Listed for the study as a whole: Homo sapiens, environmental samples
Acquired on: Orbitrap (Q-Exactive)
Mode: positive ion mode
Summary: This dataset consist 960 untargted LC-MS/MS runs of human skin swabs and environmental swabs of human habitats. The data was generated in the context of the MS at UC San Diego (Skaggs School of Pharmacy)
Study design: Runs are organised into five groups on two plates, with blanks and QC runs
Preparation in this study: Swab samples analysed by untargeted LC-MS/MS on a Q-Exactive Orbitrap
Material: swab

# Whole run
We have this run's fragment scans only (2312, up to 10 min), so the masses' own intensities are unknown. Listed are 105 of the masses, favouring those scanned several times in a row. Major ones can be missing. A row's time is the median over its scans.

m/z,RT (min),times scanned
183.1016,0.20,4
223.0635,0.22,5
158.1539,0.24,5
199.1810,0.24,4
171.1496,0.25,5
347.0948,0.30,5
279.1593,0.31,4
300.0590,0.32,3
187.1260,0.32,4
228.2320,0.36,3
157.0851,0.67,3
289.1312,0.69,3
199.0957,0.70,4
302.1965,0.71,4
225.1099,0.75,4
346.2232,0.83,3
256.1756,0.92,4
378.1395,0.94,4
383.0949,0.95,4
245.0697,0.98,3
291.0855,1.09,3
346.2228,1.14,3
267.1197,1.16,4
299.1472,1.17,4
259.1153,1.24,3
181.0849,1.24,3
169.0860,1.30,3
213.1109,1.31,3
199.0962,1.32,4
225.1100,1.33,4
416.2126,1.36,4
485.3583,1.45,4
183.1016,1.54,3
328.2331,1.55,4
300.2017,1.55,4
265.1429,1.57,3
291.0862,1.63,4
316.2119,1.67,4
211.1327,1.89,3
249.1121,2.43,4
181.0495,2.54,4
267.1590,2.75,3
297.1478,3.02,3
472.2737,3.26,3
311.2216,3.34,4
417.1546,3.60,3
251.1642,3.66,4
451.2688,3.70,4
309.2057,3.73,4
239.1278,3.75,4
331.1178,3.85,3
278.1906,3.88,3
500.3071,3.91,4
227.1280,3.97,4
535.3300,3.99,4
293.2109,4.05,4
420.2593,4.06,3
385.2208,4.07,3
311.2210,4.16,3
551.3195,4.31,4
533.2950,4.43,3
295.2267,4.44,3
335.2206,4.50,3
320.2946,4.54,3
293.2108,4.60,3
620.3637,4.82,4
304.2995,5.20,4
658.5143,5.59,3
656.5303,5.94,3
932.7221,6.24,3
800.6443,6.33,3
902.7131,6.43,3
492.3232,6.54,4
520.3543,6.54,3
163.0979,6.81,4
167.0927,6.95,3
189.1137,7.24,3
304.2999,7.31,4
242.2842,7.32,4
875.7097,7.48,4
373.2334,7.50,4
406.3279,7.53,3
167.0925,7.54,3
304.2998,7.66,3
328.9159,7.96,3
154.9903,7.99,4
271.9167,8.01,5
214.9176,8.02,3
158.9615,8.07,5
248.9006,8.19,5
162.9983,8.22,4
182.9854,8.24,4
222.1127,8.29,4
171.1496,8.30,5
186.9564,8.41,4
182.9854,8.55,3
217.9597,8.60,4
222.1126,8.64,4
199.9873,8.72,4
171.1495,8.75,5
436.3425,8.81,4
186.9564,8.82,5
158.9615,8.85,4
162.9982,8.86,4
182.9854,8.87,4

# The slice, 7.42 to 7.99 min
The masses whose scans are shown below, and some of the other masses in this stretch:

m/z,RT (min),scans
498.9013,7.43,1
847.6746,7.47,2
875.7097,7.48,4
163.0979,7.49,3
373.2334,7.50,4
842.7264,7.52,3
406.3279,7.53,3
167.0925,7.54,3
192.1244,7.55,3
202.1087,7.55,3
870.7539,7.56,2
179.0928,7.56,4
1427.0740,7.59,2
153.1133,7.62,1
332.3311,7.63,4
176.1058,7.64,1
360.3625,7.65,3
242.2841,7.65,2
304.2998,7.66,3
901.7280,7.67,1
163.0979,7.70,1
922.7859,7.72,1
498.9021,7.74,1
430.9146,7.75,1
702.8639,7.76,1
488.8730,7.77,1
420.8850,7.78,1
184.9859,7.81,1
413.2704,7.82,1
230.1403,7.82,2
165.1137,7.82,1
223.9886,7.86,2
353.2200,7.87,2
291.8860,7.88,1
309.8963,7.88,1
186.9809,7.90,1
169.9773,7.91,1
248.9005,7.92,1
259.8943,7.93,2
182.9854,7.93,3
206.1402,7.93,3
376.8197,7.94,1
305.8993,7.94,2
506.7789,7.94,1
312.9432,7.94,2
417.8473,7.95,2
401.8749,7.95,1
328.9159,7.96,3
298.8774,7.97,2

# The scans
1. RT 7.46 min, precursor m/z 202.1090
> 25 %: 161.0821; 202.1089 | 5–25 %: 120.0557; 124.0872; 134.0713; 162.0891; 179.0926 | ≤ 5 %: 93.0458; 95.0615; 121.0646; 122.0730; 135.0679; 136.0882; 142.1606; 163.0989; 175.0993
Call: Tentative composition C10H12N5+. This ion alone may not settle the call. (p = 0.90).
Peak formulas, by exact mass: m/z 202.1089 C10H12N5+ precursor; m/z 161.0821 C8H9N4+ (loss of C2H3N); m/z 134.0713 C7H8N3+ (loss of C3H4N2); m/z 124.0872 C6H10N3+ (loss of C4H2N2); m/z 120.0557 C6H6N3+ (loss of C4H6N2)

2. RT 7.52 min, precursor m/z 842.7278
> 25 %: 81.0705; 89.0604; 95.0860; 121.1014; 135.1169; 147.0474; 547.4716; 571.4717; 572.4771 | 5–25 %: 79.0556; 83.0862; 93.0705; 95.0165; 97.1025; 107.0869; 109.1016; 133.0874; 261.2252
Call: [M+NH4]+ of TG 50:5, C53H92O6 (rule-based lipid annotation).
Peak formulas, by exact mass: m/z 571.4717 C37H63O4+; m/z 547.4716 C35H63O4+; m/z 135.1169 C10H15+; m/z 121.1014 C9H13+; m/z 109.1016 C8H13+; m/z 95.0860 C7H11+; m/z 93.0705 C7H9+; m/z 83.0862 C6H11+; m/z 81.0705 C6H9+

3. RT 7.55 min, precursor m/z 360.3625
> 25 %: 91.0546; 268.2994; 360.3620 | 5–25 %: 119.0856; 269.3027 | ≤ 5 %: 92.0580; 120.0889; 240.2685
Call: The ion is C25H46N+. (p = 1.00). Likely class: Benzene and substituted derivatives.
Peak formulas, by exact mass: m/z 360.3620 C25H46N+ precursor; m/z 268.2994 C18H38N+ (loss of C7H8); m/z 119.0856 C9H11+; m/z 91.0546 C7H7+

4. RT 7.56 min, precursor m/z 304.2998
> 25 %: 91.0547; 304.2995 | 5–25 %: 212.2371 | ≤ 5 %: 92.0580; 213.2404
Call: The ion is C21H38N+. (p = 1.00).
Peak formulas, by exact mass: m/z 304.2995 C21H38N+ precursor; m/z 212.2371 C14H30N+ (loss of C7H8); m/z 91.0547 C7H7+

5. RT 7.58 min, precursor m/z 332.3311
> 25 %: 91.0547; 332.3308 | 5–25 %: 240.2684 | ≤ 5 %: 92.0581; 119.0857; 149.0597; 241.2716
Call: The ion is C23H42N+. (p = 1.00). Likely class: Benzene and substituted derivatives.
Peak formulas, by exact mass: m/z 332.3308 C23H42N+ precursor; m/z 240.2684 C16H34N+ (loss of C7H8); m/z 119.0857 C9H11+; m/z 91.0547 C7H7+

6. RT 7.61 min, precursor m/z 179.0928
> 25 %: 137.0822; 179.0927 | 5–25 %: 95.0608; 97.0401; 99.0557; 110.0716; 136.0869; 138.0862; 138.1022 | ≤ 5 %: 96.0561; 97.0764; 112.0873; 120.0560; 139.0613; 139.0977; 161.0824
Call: The ion is C8H11N4O+. (p = 0.96).
Peak formulas, by exact mass: m/z 179.0927 C8H11N4O+ precursor; m/z 137.0822 C6H9N4+ (loss of C2H2O); m/z 136.0869 C7H10N3+ (loss of HNCO); m/z 120.0560 C6H6N3+ (loss of C2H5NO); m/z 110.0716 C5H8N3+ (loss of C3H3NO); m/z 99.0557 C4H7N2O+ (loss of C4H4N2); m/z 97.0401 C4H5N2O+ (loss of C4H6N2); m/z 96.0561 C4H6N3+ (loss of C4H5NO); m/z 95.0608 C5H7N2+ (loss of C3H4N2O)

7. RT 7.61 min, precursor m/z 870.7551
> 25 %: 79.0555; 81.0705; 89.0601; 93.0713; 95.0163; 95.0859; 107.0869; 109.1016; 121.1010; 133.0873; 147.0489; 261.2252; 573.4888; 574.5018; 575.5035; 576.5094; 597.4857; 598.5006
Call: [M+NH4]+ of TG 52:5, C55H96O6 (rule-based lipid annotation).
Peak formulas, by exact mass: m/z 597.4857 C39H65O4+; m/z 576.5094 C37H68O4+•; m/z 575.5035 C37H67O4+; m/z 573.4888 C37H65O4+; m/z 121.1010 C9H13+; m/z 109.1016 C8H13+; m/z 95.0859 C7H11+; m/z 81.0705 C6H9+

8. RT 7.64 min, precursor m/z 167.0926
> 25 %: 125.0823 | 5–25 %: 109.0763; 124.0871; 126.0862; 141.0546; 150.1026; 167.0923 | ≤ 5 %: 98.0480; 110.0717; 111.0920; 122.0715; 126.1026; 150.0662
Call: The ion is C7H11N4O+. (p = 0.98). Likely class: Organonitrogen compounds.
Peak formulas, by exact mass: m/z 167.0923 C7H11N4O+ precursor; m/z 125.0823 C5H9N4+ (loss of C2H2O); m/z 124.0871 C6H10N3+ (loss of HNCO); m/z 109.0763 C6H9N2+ (loss of CH2N2O)

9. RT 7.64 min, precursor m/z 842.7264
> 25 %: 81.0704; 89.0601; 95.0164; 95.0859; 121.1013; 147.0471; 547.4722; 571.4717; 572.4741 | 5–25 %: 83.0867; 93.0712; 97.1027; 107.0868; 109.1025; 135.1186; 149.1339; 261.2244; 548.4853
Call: Level 3: TG 50:5 | C53H92O6 | [M+NH4]+.
Peak formulas, by exact mass: m/z 571.4717 C37H63O4+; m/z 547.4722 C35H63O4+; m/z 121.1013 C9H13+; m/z 95.0859 C7H11+; m/z 81.0704 C6H9+

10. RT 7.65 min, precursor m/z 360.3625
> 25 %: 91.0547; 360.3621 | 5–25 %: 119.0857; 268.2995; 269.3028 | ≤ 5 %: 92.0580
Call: The ion is C25H46N+. (p = 1.00). Likely class: Benzene and substituted derivatives.
Peak formulas, by exact mass: m/z 360.3621 C25H46N+ precursor; m/z 268.2995 C18H38N+ (loss of C7H8); m/z 119.0857 C9H11+; m/z 91.0547 C7H7+

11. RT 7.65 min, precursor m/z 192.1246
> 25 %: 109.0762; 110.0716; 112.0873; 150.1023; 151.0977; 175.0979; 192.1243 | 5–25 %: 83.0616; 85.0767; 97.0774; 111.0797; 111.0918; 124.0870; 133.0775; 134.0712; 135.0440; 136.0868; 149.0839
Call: The ion is C9H14N5+. (p = 1.00).
Peak formulas, by exact mass: m/z 192.1243 C9H14N5+ precursor; m/z 175.0979 C9H11N4+ (loss of NH3); m/z 151.0977 C7H11N4+ (loss of C2H3N); m/z 150.1023 C8H12N3+ (loss of CH2N2); m/z 136.0868 C7H10N3+ (loss of C2H4N2); m/z 134.0712 C7H8N3+ (loss of C2H6N2); m/z 124.0870 C6H10N3+ (loss of C3H4N2); m/z 112.0873 C5H10N3+ (loss of C4H4N2); m/z 111.0918 C6H11N2+ (loss of C3H3N3); m/z 110.0716 C5H8N3+ (loss of C4H6N2); m/z 109.0762 C6H9N2+ (loss of C3H5N3); m/z 85.0767 C4H9N2+

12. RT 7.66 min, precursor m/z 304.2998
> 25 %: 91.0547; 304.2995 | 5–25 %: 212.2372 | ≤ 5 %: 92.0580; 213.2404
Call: Benzododecinium, CCCCCCCCCCCC[N+](C)(C)Cc1ccccc1 or a close isomer (C21H38N, [M]+). (p = 0.97). Likely class: Benzene and substituted derivatives.
Peak formulas, by exact mass: m/z 304.2995 C21H38N+ precursor; m/z 212.2372 C14H30N+ (loss of C7H8); m/z 91.0547 C7H7+

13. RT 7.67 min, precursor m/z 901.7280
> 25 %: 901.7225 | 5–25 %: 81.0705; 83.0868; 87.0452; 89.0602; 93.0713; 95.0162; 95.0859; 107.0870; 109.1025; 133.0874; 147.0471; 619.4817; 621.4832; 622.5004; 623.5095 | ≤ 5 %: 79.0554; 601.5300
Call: The ion is C57H98NaO6+. A better scan would help confirm this.

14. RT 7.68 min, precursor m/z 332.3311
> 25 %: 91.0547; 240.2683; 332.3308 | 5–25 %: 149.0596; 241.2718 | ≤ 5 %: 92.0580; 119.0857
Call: The ion is C23H42N+. (p = 1.00).
Peak formulas, by exact mass: m/z 332.3308 C23H42N+ precursor; m/z 240.2683 C16H34N+ (loss of C7H8); m/z 119.0857 C9H11+; m/z 91.0547 C7H7+

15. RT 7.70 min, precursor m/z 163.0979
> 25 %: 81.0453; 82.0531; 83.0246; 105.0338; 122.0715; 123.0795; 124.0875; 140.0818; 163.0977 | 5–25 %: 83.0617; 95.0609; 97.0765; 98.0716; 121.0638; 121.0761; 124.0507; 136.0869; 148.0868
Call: The ion is C8H11N4+. (p = 1.00).
Peak formulas, by exact mass: m/z 163.0977 C8H11N4+ precursor; m/z 136.0869 C7H10N3+ (loss of HCN); m/z 124.0875 C6H10N3+ (loss of C2HN); m/z 123.0795 C6H9N3+•; m/z 122.0715 C6H8N3+ (loss of C2H3N); m/z 121.0761 C7H9N2+ (loss of CH2N2); m/z 121.0638 C6H7N3+•; m/z 98.0716 C4H8N3+ (loss of C4H3N); m/z 97.0765 C5H9N2+ (loss of C3H2N2); m/z 95.0609 C5H7N2+ (loss of C3H4N2); m/z 81.0453 C4H5N2+ (loss of C4H6N2)

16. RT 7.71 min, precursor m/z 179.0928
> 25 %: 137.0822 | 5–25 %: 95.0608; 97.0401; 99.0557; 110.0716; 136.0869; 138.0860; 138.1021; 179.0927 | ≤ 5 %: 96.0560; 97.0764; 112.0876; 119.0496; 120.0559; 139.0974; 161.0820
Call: The ion is C8H11N4O+. (p = 0.96).
Peak formulas, by exact mass: m/z 179.0927 C8H11N4O+ precursor; m/z 137.0822 C6H9N4+ (loss of C2H2O); m/z 136.0869 C7H10N3+ (loss of HNCO); m/z 120.0559 C6H6N3+ (loss of C2H5NO); m/z 110.0716 C5H8N3+ (loss of C3H3NO); m/z 99.0557 C4H7N2O+ (loss of C4H4N2); m/z 97.0764 C5H9N2+ (loss of C3H2N2O); m/z 97.0401 C4H5N2O+ (loss of C4H6N2); m/z 95.0608 C5H7N2+ (loss of C3H4N2O)

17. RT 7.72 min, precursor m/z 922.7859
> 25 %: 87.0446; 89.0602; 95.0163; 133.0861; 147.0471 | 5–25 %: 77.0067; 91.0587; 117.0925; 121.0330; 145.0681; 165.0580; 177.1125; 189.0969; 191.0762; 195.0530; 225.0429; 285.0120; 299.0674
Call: Tentative composition C57H105NNaO6+. This ion alone may not settle the call.

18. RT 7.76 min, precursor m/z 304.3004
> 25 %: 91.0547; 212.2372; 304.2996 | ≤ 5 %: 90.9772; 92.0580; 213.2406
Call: Benzododecinium, CCCCCCCCCCCC[N+](C)(C)Cc1ccccc1 or a close isomer (C21H38N, [M]+). (p = 0.92). Likely class: Benzene and substituted derivatives.
Peak formulas, by exact mass: m/z 304.2996 C21H38N+ precursor; m/z 212.2372 C14H30N+ (loss of C7H8); m/z 91.0547 C7H7+

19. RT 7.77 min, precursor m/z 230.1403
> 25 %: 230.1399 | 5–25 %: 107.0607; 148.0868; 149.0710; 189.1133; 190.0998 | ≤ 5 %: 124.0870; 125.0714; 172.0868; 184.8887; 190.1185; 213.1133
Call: The ion is C12H16N5+. (p = 0.94).
Peak formulas, by exact mass: m/z 230.1399 C12H16N5+ precursor; m/z 213.1133 C12H13N4+ (loss of NH3); m/z 189.1133 C10H13N4+ (loss of C2H3N); m/z 172.0868 C10H10N3+ (loss of C2H6N2); m/z 148.0868 C8H10N3+ (loss of C4H6N2); m/z 124.0870 C6H10N3+; m/z 107.0607 C6H7N2+

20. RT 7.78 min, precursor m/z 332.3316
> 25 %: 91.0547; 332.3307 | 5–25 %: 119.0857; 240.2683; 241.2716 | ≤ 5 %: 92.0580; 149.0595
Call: The ion is C23H42N+. (p = 1.00). Likely class: Benzene and substituted derivatives.
Peak formulas, by exact mass: m/z 332.3307 C23H42N+ precursor; m/z 240.2683 C16H34N+ (loss of C7H8); m/z 119.0857 C9H11+; m/z 91.0547 C7H7+

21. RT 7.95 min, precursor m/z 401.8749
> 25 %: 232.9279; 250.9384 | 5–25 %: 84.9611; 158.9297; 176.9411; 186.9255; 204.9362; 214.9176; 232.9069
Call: Reads as inorganic or metal-containing ion. (p = 0.80)

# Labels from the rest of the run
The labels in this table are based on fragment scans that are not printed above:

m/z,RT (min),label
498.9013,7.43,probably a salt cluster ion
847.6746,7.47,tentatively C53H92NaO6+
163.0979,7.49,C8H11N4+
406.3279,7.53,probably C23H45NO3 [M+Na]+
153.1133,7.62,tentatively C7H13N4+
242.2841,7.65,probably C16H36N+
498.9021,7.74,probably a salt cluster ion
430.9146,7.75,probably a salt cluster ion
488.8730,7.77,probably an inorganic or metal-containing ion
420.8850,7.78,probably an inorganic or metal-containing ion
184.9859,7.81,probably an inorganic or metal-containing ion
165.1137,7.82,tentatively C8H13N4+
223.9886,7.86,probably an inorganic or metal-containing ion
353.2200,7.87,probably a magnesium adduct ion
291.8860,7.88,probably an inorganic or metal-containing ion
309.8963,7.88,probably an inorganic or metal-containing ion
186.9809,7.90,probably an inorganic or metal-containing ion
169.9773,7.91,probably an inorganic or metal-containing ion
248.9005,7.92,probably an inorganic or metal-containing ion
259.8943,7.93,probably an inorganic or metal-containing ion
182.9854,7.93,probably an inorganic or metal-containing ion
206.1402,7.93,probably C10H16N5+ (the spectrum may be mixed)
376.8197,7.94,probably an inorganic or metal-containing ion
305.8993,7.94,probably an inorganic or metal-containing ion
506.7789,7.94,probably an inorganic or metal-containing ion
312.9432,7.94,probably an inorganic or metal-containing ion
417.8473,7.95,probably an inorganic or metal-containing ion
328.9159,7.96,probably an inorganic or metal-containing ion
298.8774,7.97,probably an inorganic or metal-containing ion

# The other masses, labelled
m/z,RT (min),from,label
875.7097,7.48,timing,probably [M+Na]+ of the molecule that gives 870.7539 (TG 52:5)
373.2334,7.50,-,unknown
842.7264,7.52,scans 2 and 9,"TG 50:5, C53H92O6 [M+NH4]+"
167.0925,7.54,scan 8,C7H11N4O+
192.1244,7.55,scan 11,C9H14N5+
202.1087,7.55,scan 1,tentatively C10H12N5+
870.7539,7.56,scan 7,"TG 52:5, C55H96O6 [M+NH4]+"
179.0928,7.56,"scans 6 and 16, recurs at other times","C8H11N4O+ (perhaps background, or a peak's tail)"
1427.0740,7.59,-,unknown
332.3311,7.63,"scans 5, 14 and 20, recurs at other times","C23H42N+ (perhaps background, or a peak's tail)"
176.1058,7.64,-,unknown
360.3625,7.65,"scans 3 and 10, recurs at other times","C25H46N+ (perhaps background, or a peak's tail)"
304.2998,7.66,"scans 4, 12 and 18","Benzododecinium or an isomer, C21H38N [M]+, usually a lab contaminant"
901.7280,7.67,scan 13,probably C57H98NaO6+
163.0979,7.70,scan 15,C8H11N4+
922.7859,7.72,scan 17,tentatively C57H105NNaO6+
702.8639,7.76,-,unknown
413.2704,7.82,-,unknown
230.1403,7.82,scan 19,C12H16N5+
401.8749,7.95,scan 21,probably an inorganic or metal-containing ion

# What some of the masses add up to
- At 7.56 min, 2 masses probably come from one molecule, TG 52:5 (C55H96O6): 870.7539 [M+NH4]+ and 875.7097 [M+Na]+.